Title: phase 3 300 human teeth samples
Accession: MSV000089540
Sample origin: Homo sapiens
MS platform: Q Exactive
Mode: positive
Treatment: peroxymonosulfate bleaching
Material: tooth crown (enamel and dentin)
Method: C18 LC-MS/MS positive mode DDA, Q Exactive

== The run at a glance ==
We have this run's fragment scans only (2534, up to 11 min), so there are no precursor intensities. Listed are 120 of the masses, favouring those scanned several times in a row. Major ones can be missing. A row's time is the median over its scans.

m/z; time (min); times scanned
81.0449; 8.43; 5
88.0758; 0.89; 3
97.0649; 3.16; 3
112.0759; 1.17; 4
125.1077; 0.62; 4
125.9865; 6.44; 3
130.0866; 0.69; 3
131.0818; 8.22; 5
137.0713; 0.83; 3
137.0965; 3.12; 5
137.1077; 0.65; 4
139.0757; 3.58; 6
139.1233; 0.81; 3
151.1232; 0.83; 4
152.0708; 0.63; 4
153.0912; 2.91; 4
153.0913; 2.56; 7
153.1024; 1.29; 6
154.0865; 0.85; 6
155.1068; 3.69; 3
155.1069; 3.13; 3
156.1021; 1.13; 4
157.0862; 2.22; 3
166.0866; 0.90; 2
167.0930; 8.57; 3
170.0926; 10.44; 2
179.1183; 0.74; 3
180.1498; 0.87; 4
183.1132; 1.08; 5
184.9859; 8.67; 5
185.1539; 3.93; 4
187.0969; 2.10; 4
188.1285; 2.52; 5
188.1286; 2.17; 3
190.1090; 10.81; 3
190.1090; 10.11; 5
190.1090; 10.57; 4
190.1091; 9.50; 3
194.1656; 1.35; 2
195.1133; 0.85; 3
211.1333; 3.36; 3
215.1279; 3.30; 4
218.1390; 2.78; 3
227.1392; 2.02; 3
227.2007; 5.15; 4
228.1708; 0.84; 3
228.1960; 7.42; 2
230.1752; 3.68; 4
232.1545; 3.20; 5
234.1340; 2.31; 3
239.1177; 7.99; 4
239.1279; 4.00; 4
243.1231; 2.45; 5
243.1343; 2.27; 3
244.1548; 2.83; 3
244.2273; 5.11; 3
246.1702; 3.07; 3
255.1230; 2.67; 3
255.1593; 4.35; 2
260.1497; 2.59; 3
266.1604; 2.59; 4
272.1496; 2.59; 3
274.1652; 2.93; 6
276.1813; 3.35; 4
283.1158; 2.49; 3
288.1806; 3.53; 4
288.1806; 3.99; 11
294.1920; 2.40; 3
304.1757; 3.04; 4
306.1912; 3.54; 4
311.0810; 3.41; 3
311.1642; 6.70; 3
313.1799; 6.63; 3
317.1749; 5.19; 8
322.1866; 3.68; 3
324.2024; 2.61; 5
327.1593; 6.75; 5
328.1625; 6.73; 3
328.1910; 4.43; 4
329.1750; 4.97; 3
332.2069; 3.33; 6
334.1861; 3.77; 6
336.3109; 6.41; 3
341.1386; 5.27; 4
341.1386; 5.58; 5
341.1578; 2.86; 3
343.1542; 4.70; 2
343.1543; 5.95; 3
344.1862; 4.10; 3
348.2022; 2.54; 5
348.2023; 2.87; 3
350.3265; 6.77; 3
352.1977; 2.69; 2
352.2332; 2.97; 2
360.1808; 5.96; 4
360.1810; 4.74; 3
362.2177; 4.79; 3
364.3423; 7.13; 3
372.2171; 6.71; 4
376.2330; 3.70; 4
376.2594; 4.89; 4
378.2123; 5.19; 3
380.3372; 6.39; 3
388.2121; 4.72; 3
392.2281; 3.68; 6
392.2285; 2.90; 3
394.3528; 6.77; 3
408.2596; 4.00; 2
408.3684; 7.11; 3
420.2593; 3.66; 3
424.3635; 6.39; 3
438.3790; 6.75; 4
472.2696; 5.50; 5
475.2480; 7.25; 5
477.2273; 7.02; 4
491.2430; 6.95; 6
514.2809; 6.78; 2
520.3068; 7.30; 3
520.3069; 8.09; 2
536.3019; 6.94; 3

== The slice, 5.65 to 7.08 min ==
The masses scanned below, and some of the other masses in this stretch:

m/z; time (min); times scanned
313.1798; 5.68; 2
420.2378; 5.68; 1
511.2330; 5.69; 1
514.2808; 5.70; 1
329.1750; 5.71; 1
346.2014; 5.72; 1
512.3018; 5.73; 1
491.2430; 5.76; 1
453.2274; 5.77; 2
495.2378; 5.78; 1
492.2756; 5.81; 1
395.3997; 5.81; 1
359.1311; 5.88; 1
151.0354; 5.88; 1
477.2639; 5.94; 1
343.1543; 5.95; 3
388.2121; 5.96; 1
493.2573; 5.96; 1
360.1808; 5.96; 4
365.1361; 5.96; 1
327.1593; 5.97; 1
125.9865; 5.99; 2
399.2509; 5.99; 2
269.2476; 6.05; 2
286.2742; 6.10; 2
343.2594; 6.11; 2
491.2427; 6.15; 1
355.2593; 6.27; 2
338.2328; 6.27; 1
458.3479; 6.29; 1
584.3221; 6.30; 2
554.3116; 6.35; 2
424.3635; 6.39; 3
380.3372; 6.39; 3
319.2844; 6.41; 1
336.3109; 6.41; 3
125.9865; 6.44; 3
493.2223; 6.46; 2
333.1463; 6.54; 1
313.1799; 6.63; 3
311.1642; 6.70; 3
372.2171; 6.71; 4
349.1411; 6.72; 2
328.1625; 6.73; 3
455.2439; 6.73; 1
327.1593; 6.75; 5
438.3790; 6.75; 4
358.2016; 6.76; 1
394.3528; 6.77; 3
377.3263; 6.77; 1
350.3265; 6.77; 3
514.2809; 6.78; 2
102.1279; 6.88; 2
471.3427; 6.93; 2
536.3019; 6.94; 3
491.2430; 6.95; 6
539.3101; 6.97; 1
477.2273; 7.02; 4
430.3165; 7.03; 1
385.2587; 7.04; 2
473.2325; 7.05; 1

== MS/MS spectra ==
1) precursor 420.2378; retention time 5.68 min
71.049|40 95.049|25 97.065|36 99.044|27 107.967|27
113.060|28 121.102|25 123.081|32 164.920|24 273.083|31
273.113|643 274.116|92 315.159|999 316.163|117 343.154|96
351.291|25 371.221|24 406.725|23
Ranked ion formulas (unconfirmed): C23H34NO6+ 0.52. If C23H34NO6+: fragments: 343.154 C20H23O5+, 315.159 C19H23O4+, 273.113 C16H17O4+. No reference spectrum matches.

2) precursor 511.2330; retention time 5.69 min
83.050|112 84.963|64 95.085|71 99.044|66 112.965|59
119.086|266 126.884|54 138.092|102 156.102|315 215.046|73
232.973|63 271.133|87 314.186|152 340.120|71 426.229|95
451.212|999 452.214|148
Tentative composition C29H35O8+. Another ion of the same compound would help confirm this.
Annotated peaks: 83.050 C5H7O+; 95.085 C7H11+; 99.044 C5H7O2+; 119.086 C9H11+; 271.133 C17H19O3+; 451.212 C27H31O6+

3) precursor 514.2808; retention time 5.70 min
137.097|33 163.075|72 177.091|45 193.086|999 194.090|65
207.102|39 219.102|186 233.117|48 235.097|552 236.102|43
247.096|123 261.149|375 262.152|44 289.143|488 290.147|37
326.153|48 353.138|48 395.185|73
Tentative composition C29H40NO7+.
Annotated peaks: 163.075 C10H11O2+; 177.091 C11H13O2+; 193.086 C11H13O3+; 219.102 C13H15O3+; 235.097 C13H15O4+; 247.096 C14H15O4+; 261.149 C16H21O3+; 289.143 C17H21O4+; 395.185 C24H27O5+

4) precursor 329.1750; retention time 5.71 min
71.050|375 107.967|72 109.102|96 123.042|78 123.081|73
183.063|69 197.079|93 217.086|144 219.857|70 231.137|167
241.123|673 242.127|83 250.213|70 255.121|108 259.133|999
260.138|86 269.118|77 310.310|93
Ion C20H25O4+, likely [M+H]+ of C20H24O4; structure open.
Annotated peaks: 71.050 C4H7O+; 109.102 C8H13+; 217.086 C13H13O3+; 241.123 C16H17O2+; 259.133 C16H19O3+; 269.118 C17H17O3+

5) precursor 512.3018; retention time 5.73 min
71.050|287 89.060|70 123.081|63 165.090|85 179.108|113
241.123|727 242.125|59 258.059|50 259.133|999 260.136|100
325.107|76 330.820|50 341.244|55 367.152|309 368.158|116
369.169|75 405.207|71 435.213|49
Tentative composition C30H42NO6+.
Annotated peaks: 71.050 C4H7O+; 179.108 C11H15O2+; 241.123 C16H17O2+; 259.133 C16H19O3+; 325.107 C19H17O5+; 369.169 C22H25O5+

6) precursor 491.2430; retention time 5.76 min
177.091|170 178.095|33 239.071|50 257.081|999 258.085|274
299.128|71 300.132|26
Ion C30H35O6+, likely [M+H]+ of C30H34O6; structure open.
Annotated peaks: 177.091 C11H13O2+; 239.071 C15H11O3+; 257.081 C15H13O4+; 299.128 C18H19O4+

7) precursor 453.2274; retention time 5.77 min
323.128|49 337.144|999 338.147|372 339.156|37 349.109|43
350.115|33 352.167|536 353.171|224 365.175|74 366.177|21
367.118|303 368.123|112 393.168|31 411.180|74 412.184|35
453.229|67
Ion C27H33O6+, likely [M+H]+ of C27H32O6; structure open.
Annotated peaks: 323.128 C20H19O4+; 337.144 C21H21O4+; 352.167 C22H24O4+•; 365.175 C23H25O4+; 367.118 C21H19O6+; 411.180 C24H27O6+; 453.229 C27H33O6+ precursor

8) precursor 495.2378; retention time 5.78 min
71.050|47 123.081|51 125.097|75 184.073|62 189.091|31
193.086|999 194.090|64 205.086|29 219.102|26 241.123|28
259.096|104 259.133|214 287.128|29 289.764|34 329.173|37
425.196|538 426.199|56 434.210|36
By mass alone: 125.097 C8H13O+. No formula scored well. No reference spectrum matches.

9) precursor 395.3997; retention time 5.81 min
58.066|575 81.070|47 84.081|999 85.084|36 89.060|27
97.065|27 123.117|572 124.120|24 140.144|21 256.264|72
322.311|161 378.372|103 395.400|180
[M+H]+ of C25H50N2O; probably N-(2,2,6,6-tetramethylpiperidin-4-yl)hexadecanamide, CCCCCCCCCCCCCCCC(=O)NC1CC(C)(C)NC(C)(C)C1 or a near isomer. Class: Fatty Acyls.
Annotated peaks: 58.066 C3H8N+; 81.070 C6H9+; 84.081 C5H10N+; 123.117 C9H15+; 256.264 C16H34NO+; 322.311 C21H40NO+; 395.400 C25H51N2O+ precursor

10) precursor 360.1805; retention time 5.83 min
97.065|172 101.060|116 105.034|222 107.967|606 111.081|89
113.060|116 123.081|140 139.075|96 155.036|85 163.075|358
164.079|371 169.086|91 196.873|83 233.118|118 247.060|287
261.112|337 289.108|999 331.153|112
[M+NH4]+ of C20H22O5; probably Di(propylene glycol) dibenzoate, CC(COCC(C)OC(=O)c1ccccc1)OC(=O)c1ccccc1 or a near isomer. Class: Benzene and substituted derivatives. A better scan would help confirm this.
Annotated peaks: 97.065 C6H9O+; 101.060 C5H9O2+; 105.034 C7H5O+; 111.081 C7H11O+; 113.060 C6H9O2+; 139.075 C8H11O2+; 163.075 C10H11O2+; 169.086 C9H13O3+; 233.118 C14H17O3+; 247.060 C13H11O5+; 261.112 C15H17O4+; 289.108 C16H17O5+
Possible structures for C20H22O5 [M+NH4]+ (probability): 25% Di(propylene glycol) dibenzoate, CC(COCC(C)OC(=O)c1ccccc1)OC(=O)c1ccccc1; 11% 2-(2-benzoyloxypropoxy)propyl benzoate, CC(COC(=O)c1ccccc1)OCC(C)OC(=O)c1ccccc1; 4% 2-(1-benzoyloxypropan-2-yloxy)propyl benzoate, CC(COC(=O)c1ccccc1)OC(C)COC(=O)c1ccccc1; 4% 3-(3-benzoyloxypropoxy)propyl benzoate, O=C(OCCCOCCCOC(=O)c1ccccc1)c1ccccc1; 56% other

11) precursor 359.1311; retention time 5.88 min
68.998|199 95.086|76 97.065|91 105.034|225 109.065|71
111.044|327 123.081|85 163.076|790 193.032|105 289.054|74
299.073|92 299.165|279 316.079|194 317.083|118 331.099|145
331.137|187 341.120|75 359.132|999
Tentative composition C20H23O4S+.
Annotated peaks: 68.998 C3HO2+; 95.086 C7H11+; 97.065 C6H9O+; 105.034 C7H5O+; 109.065 C7H9O+; 111.044 C6H7O2+; 163.076 C10H11O2+; 193.032 C10H9O2S+; 289.054 C15H13O4S+; 299.073 C17H15O3S+; 299.165 C19H23O3+; 331.137 C19H23O3S+; 359.132 C20H23O4S+ precursor

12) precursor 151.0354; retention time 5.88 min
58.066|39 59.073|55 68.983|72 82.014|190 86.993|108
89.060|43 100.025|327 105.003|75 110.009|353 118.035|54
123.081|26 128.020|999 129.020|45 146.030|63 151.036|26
Likely magnesium adduct ion: MgC5H7N2O2+.

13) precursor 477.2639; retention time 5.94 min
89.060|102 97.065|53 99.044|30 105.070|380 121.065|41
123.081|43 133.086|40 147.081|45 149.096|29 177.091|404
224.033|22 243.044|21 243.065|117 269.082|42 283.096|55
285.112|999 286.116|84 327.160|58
Tentative composition C30H37O5+.
Annotated peaks: 97.065 C6H9O+; 105.070 C8H9+; 121.065 C8H9O+; 147.081 C10H11O+; 177.091 C11H13O2+; 243.065 C14H11O4+; 269.082 C16H13O4+; 283.096 C17H15O4+; 285.112 C17H17O4+; 327.160 C20H23O4+

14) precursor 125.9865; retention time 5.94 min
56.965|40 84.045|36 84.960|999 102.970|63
Likely calcium adduct ion: CaC3H4NO2+.

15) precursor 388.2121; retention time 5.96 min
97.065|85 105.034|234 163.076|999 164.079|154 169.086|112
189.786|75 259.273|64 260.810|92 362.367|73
Tentative composition C22H30NO5+.
Annotated peaks: 97.065 C6H9O+; 105.034 C7H5O+; 163.076 C10H11O2+; 169.086 C9H13O3+

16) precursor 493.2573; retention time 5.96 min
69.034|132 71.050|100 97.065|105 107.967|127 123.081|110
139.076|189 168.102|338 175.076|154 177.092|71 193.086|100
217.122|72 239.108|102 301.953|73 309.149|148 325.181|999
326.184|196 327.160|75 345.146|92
By mass alone: 97.065 C6H9O+, 71.050 C4H7O+, 69.034 C4H5O+. No formula scored well. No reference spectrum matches.

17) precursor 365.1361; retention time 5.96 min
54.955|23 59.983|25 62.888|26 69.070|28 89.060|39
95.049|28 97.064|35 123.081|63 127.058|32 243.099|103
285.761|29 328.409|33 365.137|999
Comes out with scan 10, and the two masses fit one molecule, C20H22O5, as [M+NH4]+ there and [M+Na]+ here. The ion is then C20H22NaO5+.
Annotated peaks: 69.070 C5H9+; 95.049 C6H7O+; 97.064 C6H9O+; 243.099 C13H16NaO3+; 365.137 C20H22NaO5+ precursor

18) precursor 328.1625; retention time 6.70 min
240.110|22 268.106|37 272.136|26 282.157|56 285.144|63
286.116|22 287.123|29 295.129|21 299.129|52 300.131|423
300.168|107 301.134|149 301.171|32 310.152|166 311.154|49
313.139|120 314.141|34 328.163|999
Tentative composition C20H23O4+. What was isolated is the M+1 isotope of that ion.

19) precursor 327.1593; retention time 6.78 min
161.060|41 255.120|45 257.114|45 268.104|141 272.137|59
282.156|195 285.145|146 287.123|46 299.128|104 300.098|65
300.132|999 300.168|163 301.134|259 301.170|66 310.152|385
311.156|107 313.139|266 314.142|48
Reads as metal adduct ion.

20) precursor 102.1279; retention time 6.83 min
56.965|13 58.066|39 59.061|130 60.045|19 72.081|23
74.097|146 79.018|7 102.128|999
[M+H]+ of C6H15N, probably Triethylamine, CCN(CC)CC.
Annotated peaks: 58.066 C3H8N+; 72.081 C4H10N+; 74.097 C4H12N+; 102.128 C6H16N+ precursor
Possible structures for C6H15N [M+H]+ (probability): 79% Triethylamine, CCN(CC)CC; 21% other

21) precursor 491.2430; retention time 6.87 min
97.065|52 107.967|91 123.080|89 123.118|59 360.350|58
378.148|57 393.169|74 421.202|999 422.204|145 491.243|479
By mass alone: 123.118 C9H15+, 97.065 C6H9O+. No formula scored well. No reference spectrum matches.

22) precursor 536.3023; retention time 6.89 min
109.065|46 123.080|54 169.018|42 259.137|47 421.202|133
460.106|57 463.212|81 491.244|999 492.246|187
Neutral losses: C2H7N to 491.244. Ranked ion formulas (unconfirmed): C27H47NNaO6S+ 0.18. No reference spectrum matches.

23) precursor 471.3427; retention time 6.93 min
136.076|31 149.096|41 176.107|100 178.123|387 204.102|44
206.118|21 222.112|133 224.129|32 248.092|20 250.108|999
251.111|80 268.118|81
Tentative composition C25H47N2O6+. Another ion of the same compound would help confirm this.
Annotated peaks: 149.096 C10H13O+; 176.107 C11H14NO+; 178.123 C11H16NO+; 204.102 C12H14NO2+; 222.112 C12H16NO3+; 250.108 C13H16NO4+

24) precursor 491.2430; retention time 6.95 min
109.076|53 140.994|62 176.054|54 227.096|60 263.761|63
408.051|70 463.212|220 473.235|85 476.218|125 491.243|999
Neutral losses: C2H4 to 463.212. By mass alone: 109.076 C6H9N2+. No formula scored well. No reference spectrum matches.

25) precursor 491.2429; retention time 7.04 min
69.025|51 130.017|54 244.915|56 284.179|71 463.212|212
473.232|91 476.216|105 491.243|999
Neutral losses: H2O to 473.232, C2H4 to 463.212. No formula scored well. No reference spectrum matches.

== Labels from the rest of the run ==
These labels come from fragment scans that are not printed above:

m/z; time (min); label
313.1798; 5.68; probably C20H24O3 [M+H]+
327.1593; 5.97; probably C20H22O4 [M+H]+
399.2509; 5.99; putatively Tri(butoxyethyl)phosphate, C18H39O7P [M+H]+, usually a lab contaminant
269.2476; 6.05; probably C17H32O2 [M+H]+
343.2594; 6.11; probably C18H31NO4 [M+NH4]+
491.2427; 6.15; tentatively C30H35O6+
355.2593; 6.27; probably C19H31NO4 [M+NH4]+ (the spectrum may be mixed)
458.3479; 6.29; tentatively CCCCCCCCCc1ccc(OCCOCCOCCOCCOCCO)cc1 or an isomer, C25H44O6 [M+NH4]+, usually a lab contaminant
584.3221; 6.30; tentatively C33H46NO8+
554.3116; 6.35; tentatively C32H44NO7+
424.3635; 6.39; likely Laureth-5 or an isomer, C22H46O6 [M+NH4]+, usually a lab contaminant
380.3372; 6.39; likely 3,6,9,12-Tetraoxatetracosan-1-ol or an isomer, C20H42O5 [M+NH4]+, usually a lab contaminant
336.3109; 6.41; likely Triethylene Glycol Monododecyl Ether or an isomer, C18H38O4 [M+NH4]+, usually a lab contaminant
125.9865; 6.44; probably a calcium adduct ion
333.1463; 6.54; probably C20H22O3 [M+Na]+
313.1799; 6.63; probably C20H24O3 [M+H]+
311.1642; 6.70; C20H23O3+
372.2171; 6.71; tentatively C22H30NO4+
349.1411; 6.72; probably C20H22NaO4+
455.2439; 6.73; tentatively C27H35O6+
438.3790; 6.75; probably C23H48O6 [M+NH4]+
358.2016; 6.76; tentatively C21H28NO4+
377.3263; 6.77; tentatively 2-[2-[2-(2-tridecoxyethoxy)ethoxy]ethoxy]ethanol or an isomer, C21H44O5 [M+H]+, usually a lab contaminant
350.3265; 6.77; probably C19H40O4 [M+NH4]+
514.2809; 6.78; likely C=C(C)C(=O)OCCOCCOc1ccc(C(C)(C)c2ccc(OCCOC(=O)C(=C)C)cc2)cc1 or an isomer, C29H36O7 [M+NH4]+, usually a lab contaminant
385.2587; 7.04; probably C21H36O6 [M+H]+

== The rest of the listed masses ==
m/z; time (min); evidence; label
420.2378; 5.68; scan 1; no label
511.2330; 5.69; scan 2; tentatively C29H35O8+
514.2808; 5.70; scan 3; tentatively C29H40NO7+
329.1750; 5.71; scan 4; probably C20H24O4 [M+H]+
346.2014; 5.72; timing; probably [M+NH4]+ of the molecule that gives 329.1750 (C20H24O4)
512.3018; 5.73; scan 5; tentatively C30H42NO6+
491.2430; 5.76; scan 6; probably C30H34O6 [M+H]+
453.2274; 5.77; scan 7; probably C27H32O6 [M+H]+
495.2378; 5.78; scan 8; no label
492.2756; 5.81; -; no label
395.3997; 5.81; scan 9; likely N-(2,2,6,6-tetramethylpiperidin-4-yl)hexadecanamide or an isomer, C25H50N2O [M+H]+, usually a lab contaminant
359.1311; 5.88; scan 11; tentatively C20H23O4S+
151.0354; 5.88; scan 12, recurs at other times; probably a magnesium adduct ion (perhaps background, or a peak's tail)
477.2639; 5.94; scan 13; tentatively C30H37O5+
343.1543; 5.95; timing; probably [M+H]+ of the molecule that gives 360.1808 (likely Di(propylene glycol) dibenzoate or an isomer), usually a lab contaminant
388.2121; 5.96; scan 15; tentatively C22H30NO5+
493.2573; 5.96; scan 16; no label
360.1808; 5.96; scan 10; likely Di(propylene glycol) dibenzoate or an isomer, C20H22O5 [M+NH4]+, usually a lab contaminant
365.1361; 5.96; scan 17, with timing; probably [M+Na]+ of the molecule that gives 360.1808 (likely Di(propylene glycol) dibenzoate or an isomer), usually a lab contaminant
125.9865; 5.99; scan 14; probably a calcium adduct ion
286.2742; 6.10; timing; probably [M+NH4]+ of the molecule that gives 269.2476 (C17H32O2)
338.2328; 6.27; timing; probably [M+H]+ of the molecule that gives 355.2593 (C19H31NO4)
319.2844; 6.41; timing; probably [M+H]+ of the molecule that gives 336.3109 (likely Triethylene Glycol Monododecyl Ether or an isomer), usually a lab contaminant
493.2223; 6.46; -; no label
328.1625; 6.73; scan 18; perhaps an isotope peak of C20H23O4+
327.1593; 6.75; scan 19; probably a metal adduct ion
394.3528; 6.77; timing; probably [M+NH4]+ of the molecule that gives 377.3263 (C21H44O5), usually a lab contaminant
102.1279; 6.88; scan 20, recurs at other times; likely Triethylamine, C6H15N [M+H]+, usually a lab contaminant (perhaps background, or a peak's tail)
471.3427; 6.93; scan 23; tentatively C25H47N2O6+
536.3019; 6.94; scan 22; no label
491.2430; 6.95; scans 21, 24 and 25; no label
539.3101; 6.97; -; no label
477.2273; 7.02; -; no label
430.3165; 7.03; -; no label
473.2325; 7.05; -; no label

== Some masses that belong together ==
- At 5.71 min, 2 masses probably come from one molecule, C20H24O4: 329.1750 [M+H]+ and 346.2014 [M+NH4]+.
- At 5.96 min, 3 masses probably come from one molecule, likely Di(propylene glycol) dibenzoate or an isomer (C20H22O5), usually a lab contaminant: 360.1808 [M+NH4]+, 343.1543 [M+H]+ and 365.1361 [M+Na]+.
- At 6.05 min, 2 masses probably come from one molecule, C17H32O2: 269.2476 [M+H]+ and 286.2742 [M+NH4]+.
- At 6.27 min, 2 masses probably come from one molecule, C19H31NO4: 355.2593 [M+NH4]+ and 338.2328 [M+H]+.
- At 6.41 min, 2 masses probably come from one molecule, likely Triethylene Glycol Monododecyl Ether or an isomer (C18H38O4), usually a lab contaminant: 336.3109 [M+NH4]+ and 319.2844 [M+H]+.
- At 6.77 min, 2 masses probably come from one molecule, tentatively 2-[2-[2-(2-tridecoxyethoxy)ethoxy]ethoxy]ethanol or an isomer (C21H44O5), usually a lab contaminant: 377.3263 [M+H]+ and 394.3528 [M+NH4]+.